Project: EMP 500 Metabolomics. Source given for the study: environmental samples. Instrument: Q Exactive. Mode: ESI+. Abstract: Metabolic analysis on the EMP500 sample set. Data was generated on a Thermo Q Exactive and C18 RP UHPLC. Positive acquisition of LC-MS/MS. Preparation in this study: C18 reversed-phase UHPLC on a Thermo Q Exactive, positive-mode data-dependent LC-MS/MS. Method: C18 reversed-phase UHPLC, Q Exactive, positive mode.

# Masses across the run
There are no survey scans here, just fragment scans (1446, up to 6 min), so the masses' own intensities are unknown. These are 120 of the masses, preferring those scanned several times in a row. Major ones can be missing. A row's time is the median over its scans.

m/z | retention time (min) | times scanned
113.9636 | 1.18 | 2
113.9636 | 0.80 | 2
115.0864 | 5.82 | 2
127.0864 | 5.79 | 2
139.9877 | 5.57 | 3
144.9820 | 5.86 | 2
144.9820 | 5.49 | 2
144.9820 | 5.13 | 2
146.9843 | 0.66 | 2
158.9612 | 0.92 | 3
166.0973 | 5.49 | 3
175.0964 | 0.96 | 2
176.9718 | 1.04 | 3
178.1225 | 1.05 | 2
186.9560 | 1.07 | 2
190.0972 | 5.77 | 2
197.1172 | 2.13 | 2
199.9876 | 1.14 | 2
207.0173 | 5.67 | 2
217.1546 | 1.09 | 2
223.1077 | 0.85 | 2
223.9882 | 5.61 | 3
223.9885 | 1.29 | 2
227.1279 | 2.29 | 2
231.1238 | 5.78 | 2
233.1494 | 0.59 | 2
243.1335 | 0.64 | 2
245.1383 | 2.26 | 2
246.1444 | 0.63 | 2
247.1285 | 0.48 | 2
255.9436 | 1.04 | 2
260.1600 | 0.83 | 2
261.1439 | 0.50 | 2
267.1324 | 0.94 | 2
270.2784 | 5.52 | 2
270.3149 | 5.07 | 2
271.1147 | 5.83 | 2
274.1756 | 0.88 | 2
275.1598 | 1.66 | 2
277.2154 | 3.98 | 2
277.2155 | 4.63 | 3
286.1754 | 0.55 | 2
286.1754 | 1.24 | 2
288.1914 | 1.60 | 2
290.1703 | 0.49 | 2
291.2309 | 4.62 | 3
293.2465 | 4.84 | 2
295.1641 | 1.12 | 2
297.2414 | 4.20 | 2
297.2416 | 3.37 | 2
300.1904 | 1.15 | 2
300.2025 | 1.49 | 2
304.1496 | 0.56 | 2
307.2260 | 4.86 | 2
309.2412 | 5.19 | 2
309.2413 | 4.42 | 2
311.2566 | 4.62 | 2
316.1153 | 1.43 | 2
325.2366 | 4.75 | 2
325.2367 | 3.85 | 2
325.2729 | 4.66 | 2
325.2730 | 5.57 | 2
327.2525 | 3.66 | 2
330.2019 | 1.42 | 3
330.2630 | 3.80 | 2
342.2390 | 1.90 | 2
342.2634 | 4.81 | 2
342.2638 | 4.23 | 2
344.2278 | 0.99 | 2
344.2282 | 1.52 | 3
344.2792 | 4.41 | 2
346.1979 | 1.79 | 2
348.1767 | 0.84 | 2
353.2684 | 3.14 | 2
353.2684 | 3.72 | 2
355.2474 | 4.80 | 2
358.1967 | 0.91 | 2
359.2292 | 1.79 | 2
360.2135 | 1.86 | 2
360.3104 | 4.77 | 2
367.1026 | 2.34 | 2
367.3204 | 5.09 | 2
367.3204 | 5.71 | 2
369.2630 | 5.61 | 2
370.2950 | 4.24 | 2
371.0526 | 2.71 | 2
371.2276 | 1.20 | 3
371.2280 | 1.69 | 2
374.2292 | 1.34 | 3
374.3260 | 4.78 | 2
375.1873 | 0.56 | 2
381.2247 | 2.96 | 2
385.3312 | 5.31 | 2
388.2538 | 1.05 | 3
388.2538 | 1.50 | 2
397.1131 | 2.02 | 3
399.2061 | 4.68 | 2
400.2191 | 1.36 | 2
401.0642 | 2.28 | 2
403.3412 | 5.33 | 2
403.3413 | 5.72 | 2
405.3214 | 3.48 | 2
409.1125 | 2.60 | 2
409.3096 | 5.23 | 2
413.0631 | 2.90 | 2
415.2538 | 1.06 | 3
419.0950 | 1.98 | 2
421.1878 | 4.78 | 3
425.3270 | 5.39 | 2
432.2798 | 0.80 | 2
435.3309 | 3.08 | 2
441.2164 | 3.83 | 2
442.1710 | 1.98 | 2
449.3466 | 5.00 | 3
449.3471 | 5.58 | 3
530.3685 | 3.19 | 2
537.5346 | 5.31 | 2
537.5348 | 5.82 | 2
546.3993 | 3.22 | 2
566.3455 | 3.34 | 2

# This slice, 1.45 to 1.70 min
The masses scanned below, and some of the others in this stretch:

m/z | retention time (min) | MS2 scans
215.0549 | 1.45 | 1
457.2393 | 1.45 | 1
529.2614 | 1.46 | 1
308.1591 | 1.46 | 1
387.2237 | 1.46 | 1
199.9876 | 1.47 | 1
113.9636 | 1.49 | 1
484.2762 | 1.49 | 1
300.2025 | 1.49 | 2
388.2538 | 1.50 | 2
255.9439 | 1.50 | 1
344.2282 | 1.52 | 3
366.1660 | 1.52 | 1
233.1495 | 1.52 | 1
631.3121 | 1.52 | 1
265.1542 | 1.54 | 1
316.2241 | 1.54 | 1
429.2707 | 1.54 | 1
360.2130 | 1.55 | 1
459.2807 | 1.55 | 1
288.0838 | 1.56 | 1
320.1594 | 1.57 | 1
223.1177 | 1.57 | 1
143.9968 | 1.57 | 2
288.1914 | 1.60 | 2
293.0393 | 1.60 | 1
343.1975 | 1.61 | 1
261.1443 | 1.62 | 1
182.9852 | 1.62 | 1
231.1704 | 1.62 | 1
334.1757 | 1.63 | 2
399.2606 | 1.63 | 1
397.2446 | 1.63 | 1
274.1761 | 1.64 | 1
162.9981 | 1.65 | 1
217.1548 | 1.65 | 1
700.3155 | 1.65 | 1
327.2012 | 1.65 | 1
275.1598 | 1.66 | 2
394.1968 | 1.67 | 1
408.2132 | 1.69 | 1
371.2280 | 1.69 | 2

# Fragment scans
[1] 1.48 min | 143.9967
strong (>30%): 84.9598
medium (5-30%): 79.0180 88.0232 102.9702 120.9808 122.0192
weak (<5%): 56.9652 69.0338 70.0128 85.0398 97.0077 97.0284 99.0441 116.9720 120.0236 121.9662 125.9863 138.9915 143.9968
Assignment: Reads as inorganic or metal-containing ion. This scan alone may not settle the call.

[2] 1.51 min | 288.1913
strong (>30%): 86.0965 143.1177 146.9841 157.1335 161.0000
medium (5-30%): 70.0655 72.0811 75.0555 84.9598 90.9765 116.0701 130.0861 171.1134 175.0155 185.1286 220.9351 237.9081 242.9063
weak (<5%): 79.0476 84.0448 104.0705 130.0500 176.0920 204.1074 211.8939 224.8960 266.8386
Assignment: Likely formula C13H25N3O4 ([M+H]+, ion C13H26N3O4+). This scan alone may not settle the call.
Assigned peaks:
185.1286: C9H17N2O2+
176.0920: C7H14NO4+
171.1134: C8H15N2O2+
157.1335: C8H17N2O+
143.1177: C7H15N2O+
130.0861: C6H12NO2+
116.0701: C5H10NO2+
86.0965: C5H12N+
84.0448: C4H6NO+
75.0555: C2H7N2O+
72.0811: C4H10N+
70.0655: C4H8N+
Chance of each structure for C13H25N3O4 [M+H]+:
Gly-Ile-Val, CCC(C)C(NC(=O)CN)C(=O)NC(C(=O)O)C(C)C: 0.21
Gly-Leu-Val, CC(C)CC(NC(=O)CN)C(=O)NC(C(=O)O)C(C)C: 0.06
not listed: 0.73

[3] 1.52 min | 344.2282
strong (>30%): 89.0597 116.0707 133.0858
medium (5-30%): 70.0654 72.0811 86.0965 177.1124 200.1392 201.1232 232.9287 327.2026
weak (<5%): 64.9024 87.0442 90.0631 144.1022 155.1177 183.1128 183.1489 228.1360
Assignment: Composition C14H34NO8+; not identified further.
Assigned peaks:
327.2026: C14H31O8+ loss of NH3
177.1124: C8H17O4+
133.0858: C6H13O3+
89.0597: C4H9O2+

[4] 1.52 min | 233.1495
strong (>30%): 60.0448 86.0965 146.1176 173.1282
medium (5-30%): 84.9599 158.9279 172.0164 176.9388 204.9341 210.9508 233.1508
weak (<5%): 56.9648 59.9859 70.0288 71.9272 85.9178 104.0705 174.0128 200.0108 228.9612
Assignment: Likely formula C10H20N2O4 ([M+H]+, ion C10H21N2O4+).
Assigned peaks:
233.1508: C10H21N2O4+ precursor
173.1282: C8H17N2O2+ loss of C2H4O2
146.1176: C7H16NO2+ loss of C3H5NO2
86.0965: C5H12N+
60.0448: C2H6NO+
Chance of each structure for C10H20N2O4 [M+H]+:
CCC(C)C(NC(=O)C(N)CO)C(=O)OC (in silico): 0.12
not listed: 0.88

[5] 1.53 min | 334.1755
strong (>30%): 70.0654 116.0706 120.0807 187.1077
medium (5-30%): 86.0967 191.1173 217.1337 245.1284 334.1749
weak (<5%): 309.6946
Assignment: [M+H]+ of C17H23N3O4; probably Phe-Pro-Ala, CC(NC(=O)C1CCCN1C(=O)C(N)Cc1ccccc1)C(=O)O or a near isomer.
Assigned peaks:
334.1749: C17H24N3O4+ precursor
245.1284: C14H17N2O2+ loss of C3H7NO2
217.1337: C13H17N2O+
191.1173: C11H15N2O+
187.1077: C8H15N2O3+
120.0807: C8H10N+
116.0706: C5H10NO2+
86.0967: C5H12N+
70.0654: C4H8N+

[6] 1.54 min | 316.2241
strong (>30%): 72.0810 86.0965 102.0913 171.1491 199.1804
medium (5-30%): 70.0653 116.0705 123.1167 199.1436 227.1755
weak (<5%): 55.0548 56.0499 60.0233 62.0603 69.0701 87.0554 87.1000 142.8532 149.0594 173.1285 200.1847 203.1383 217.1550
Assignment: Likely formula C15H29N3O4 ([M+H]+, ion C15H30N3O4+).
Assigned peaks:
227.1755: C12H23N2O2+ loss of C3H7NO2
203.1383: C9H19N2O3+
199.1804: C11H23N2O+
199.1436: C10H19N2O2+
171.1491: C9H19N2O+
123.1167: C9H15+
116.0705: C5H10NO2+
102.0913: C5H12NO+
86.0965: C5H12N+
72.0810: C4H10N+
70.0653: C4H8N+

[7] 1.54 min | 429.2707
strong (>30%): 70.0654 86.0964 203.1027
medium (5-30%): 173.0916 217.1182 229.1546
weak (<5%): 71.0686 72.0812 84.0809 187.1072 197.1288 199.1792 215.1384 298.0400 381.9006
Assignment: Likely formula C20H36N4O6 ([M+H]+, ion C20H37N4O6+).
Assigned peaks:
229.1546: C11H21N2O3+
217.1182: C9H17N2O4+
203.1027: C8H15N2O4+
173.0916: C7H13N2O3+
86.0964: C5H12N+
72.0812: C4H10N+
70.0654: C4H8N+

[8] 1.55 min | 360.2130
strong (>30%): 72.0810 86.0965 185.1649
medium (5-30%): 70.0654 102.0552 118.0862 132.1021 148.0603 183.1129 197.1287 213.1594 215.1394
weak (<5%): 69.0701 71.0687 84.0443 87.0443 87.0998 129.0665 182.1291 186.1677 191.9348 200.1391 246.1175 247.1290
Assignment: Tentatively Ile-Val-Glu, CCC(C)C(N)C(=O)NC(C(=O)NC(CCC(=O)O)C(=O)O)C(C)C or a related isomer (C16H29N3O6, [M+H]+). Class: Polypeptides.
Assigned peaks:
215.1394: C10H19N2O3+
213.1594: C11H21N2O2+
197.1287: C10H17N2O2+
185.1649: C10H21N2O+
183.1129: C9H15N2O2+
148.0603: C5H10NO4+
132.1021: C6H14NO2+
118.0862: C5H12NO2+
102.0552: C4H8NO2+
86.0965: C5H12N+
72.0810: C4H10N+
70.0654: C4H8N+
Chance of each structure for C16H29N3O6 [M+H]+:
Ile-Val-Glu, CCC(C)C(N)C(=O)NC(C(=O)NC(CCC(=O)O)C(=O)O)C(C)C: 0.29
Leu-Val-Glu, CC(C)CC(N)C(=O)NC(C(=O)NC(CCC(=O)O)C(=O)O)C(C)C: 0.06
Val-Ile-Glu, CCC(C)C(NC(=O)C(N)C(C)C)C(=O)NC(CCC(=O)O)C(=O)O: 0.04
not listed: 0.61

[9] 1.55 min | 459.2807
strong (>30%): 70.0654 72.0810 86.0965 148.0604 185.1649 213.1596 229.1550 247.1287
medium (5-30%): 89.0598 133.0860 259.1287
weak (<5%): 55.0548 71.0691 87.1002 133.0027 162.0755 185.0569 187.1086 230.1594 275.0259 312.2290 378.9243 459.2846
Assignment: Likely formula C21H38N4O7 ([M+H]+, ion C21H39N4O7+).
Assigned peaks:
459.2846: C21H39N4O7+ precursor
259.1287: C11H19N2O5+
247.1287: C10H19N2O5+
229.1550: C11H21N2O3+
213.1596: C11H21N2O2+
185.1649: C10H21N2O+
148.0604: C5H10NO4+
133.0860: C6H13O3+
89.0598: C4H9O2+
86.0965: C5H12N+
72.0810: C4H10N+
70.0654: C4H8N+

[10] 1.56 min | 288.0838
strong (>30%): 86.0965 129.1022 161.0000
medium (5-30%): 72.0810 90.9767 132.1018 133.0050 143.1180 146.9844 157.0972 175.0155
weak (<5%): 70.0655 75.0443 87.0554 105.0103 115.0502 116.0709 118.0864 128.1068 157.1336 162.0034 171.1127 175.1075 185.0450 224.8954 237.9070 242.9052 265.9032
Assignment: Small ions: 143.1180 C7H15N2O+, 86.0965 C5H12N+, 72.0810 C4H10N+.

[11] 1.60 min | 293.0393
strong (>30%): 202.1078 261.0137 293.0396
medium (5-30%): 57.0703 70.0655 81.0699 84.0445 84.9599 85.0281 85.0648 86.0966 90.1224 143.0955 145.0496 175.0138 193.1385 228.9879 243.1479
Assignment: Mass differences fit CH4O to 261.0137. Small ions: 86.0966 C5H12N+, 85.0281 C4H5O2+, 84.0445 C4H6NO+, 81.0699 C6H9+, 70.0655 C4H8N+, 57.0703 C4H9+.

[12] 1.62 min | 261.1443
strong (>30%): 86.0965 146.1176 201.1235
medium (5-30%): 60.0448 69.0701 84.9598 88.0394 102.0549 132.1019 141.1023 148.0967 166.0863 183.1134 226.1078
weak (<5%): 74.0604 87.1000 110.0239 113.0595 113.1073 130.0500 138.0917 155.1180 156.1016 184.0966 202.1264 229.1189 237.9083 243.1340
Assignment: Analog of aspartylleucine (CC(C)CC(NC(=O)C(N)CC(=O)O)C(=O)O); mass difference +14.0157, +CH2. So [M+H]+ of C11H20N2O5. The formula is firmer than the structure.
Assigned peaks:
243.1340: C11H19N2O4+ loss of H2O
229.1189: C10H17N2O4+ loss of CH4O
226.1078: C11H16NO4+ loss of H2O + NH3
201.1235: C9H17N2O3+ loss of C2H4O2
184.0966: C9H14NO3+ loss of C2H7NO2
183.1134: C9H15N2O2+ loss of C2H6O3
166.0863: C9H12NO2+
156.1016: C8H14NO2+
155.1180: C8H15N2O+
146.1176: C7H16NO2+
141.1023: C7H13N2O+
132.1019: C6H14NO2+
113.1073: C6H13N2+
110.0239: C5H4NO2+
102.0549: C4H8NO2+
88.0394: C3H6NO2+
86.0965: C5H12N+
74.0604: C3H8NO+
69.0701: C5H9+

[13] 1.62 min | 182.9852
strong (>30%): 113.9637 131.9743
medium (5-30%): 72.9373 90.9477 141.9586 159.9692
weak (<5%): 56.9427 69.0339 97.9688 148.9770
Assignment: Reads as inorganic or metal-containing ion.

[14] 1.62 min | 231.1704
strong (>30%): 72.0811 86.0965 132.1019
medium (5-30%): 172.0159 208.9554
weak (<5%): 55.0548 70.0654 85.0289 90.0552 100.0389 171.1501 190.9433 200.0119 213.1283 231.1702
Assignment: Likely formula C11H22N2O3 ([M+H]+, ion C11H23N2O3+). Class: Carboxylic acids and derivatives.
Assigned peaks:
231.1702: C11H23N2O3+ precursor
132.1019: C6H14NO2+ loss of C5H9NO
86.0965: C5H12N+
72.0811: C4H10N+
70.0654: C4H8N+
55.0548: C4H7+
Chance of each structure for C11H22N2O3 [M+H]+:
Valylleucine, CC(C)CC(NC(=O)C(N)C(C)C)C(=O)O: 0.08
ValylIsoleucine, CCC(C)C(NC(=O)C(N)C(C)C)C(=O)O: 0.05
not listed: 0.87

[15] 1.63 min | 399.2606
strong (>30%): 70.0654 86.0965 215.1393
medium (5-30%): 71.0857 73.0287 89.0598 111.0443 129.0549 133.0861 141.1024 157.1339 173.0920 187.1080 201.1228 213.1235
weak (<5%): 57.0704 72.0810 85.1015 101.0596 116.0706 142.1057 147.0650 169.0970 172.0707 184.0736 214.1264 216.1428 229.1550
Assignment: Likely formula C19H34N4O5 ([M+H]+, ion C19H35N4O5+).
Assigned peaks:
215.1393: C10H19N2O3+
213.1235: C10H17N2O3+
201.1228: C9H17N2O3+
187.1080: C8H15N2O3+
173.0920: C7H13N2O3+
157.1339: C8H17N2O+
141.1024: C7H13N2O+
129.0549: C6H9O3+
111.0443: C6H7O2+
86.0965: C5H12N+
73.0287: C3H5O2+
71.0857: C5H11+
70.0654: C4H8N+
Chance of each structure for C19H34N4O5 [M+H]+:
CCC(C)C(NC(=O)C(C)N)C(=O)N1CCCC1C(=O)NC(C(=O)O)C(C)C (in silico): 0.13
not listed: 0.87

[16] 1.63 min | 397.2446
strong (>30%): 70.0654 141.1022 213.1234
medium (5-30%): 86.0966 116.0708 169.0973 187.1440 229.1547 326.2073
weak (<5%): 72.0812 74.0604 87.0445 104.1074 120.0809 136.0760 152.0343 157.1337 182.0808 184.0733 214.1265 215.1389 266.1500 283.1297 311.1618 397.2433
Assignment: Likely formula C19H32N4O5 ([M+H]+, ion C19H33N4O5+).
Assigned peaks:
397.2433: C19H33N4O5+ precursor
326.2073: C16H28N3O4+ loss of C3H5NO
229.1547: C11H21N2O3+
215.1389: C10H19N2O3+
213.1234: C10H17N2O3+
187.1440: C9H19N2O2+
169.0973: C8H13N2O2+
141.1022: C7H13N2O+
116.0708: C5H10NO2+
86.0966: C5H12N+
70.0654: C4H8N+

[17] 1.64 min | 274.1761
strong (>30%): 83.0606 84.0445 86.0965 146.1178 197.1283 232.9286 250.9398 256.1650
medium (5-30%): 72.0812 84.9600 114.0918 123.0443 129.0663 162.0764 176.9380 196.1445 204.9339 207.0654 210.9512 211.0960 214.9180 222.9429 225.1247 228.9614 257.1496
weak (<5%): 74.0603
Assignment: Likely formula C12H23N3O4 ([M+H]+, ion C12H24N3O4+).
Assigned peaks:
257.1496: C12H21N2O4+ loss of NH3
256.1650: C12H22N3O3+ loss of H2O
197.1283: C10H17N2O2+ loss of C2H7NO2
196.1445: C10H18N3O+ loss of C2H6O3
162.0764: C6H12NO4+
146.1178: C7H16NO2+
129.0663: C5H9N2O2+
123.0443: C7H7O2+
114.0918: C6H12NO+
86.0965: C5H12N+
84.0445: C4H6NO+
83.0606: C4H7N2+
74.0603: C3H8NO+
72.0812: C4H10N+

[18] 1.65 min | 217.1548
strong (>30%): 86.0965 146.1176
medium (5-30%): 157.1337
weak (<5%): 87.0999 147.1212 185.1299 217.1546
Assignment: Likely formula C10H20N2O3 ([M+H]+, ion C10H21N2O3+). Class: Carboxylic acids and derivatives.
Assigned peaks:
217.1546: C10H21N2O3+ precursor
157.1337: C8H17N2O+ loss of C2H4O2
146.1176: C7H16NO2+ loss of C3H5NO
86.0965: C5H12N+

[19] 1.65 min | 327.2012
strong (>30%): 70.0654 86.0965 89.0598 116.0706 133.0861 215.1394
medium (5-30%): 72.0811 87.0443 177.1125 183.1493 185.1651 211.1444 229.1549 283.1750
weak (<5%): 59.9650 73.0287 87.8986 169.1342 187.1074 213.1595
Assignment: Formula candidates: C15H27N4O4+ 0.25. Small ions: 133.0861 C6H13O3+, 116.0706 C5H10NO2+, 89.0598 C4H9O2+, 87.0443 C4H7O2+, 86.0965 C5H12N+, 72.0811 C4H10N+, 70.0654 C4H8N+.

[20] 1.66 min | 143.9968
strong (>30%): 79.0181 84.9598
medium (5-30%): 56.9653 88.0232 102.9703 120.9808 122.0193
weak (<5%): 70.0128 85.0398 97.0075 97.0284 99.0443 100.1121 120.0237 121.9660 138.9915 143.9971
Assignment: Reads as inorganic or metal-containing ion. This scan alone may not settle the call.

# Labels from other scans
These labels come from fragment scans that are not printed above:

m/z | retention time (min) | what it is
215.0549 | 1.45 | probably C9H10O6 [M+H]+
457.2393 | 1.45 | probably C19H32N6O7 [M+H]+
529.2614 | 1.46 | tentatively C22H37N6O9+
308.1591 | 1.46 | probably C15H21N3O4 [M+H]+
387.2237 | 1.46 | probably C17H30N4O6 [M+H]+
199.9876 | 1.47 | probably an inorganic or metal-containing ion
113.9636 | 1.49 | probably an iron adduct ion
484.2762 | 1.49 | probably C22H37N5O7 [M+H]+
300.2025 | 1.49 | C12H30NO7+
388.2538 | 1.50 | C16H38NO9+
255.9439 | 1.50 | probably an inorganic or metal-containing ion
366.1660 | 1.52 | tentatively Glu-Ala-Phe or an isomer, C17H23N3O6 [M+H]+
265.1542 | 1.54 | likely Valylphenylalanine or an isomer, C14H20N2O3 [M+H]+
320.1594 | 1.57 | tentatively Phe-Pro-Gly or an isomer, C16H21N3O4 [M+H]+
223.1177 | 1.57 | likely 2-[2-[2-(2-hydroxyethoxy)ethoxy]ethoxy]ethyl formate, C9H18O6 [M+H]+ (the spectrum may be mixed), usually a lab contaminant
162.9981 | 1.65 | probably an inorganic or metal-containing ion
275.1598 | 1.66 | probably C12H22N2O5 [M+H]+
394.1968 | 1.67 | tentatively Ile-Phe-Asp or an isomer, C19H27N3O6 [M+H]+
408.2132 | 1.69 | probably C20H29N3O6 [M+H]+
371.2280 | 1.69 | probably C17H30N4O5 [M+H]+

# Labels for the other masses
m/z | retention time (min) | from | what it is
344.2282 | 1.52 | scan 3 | C14H34NO8+
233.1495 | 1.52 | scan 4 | probably C10H20N2O4 [M+H]+
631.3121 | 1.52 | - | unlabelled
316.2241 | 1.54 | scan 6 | probably C15H29N3O4 [M+H]+
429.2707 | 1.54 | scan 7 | probably C20H36N4O6 [M+H]+
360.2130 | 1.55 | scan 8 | tentatively Ile-Val-Glu or an isomer, C16H29N3O6 [M+H]+
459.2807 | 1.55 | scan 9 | probably C21H38N4O7 [M+H]+
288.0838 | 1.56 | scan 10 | unlabelled
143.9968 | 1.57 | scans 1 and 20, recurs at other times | probably an inorganic or metal-containing ion (perhaps background, or a peak's tail)
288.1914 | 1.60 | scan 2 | probably C13H25N3O4 [M+H]+
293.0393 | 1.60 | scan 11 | unlabelled
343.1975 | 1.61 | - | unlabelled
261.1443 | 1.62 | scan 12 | probably C11H20N2O5 [M+H]+
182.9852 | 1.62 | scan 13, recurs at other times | probably an inorganic or metal-containing ion (perhaps background, or a peak's tail)
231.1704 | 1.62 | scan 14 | probably C11H22N2O3 [M+H]+
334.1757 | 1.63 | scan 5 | likely Phe-Pro-Ala or an isomer, C17H23N3O4 [M+H]+
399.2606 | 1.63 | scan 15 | probably C19H34N4O5 [M+H]+
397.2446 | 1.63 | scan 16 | probably C19H32N4O5 [M+H]+
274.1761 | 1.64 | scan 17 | probably C12H23N3O4 [M+H]+
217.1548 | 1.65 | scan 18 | probably C10H20N2O3 [M+H]+
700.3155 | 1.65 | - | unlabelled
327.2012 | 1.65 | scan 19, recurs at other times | unlabelled (perhaps background, or a peak's tail)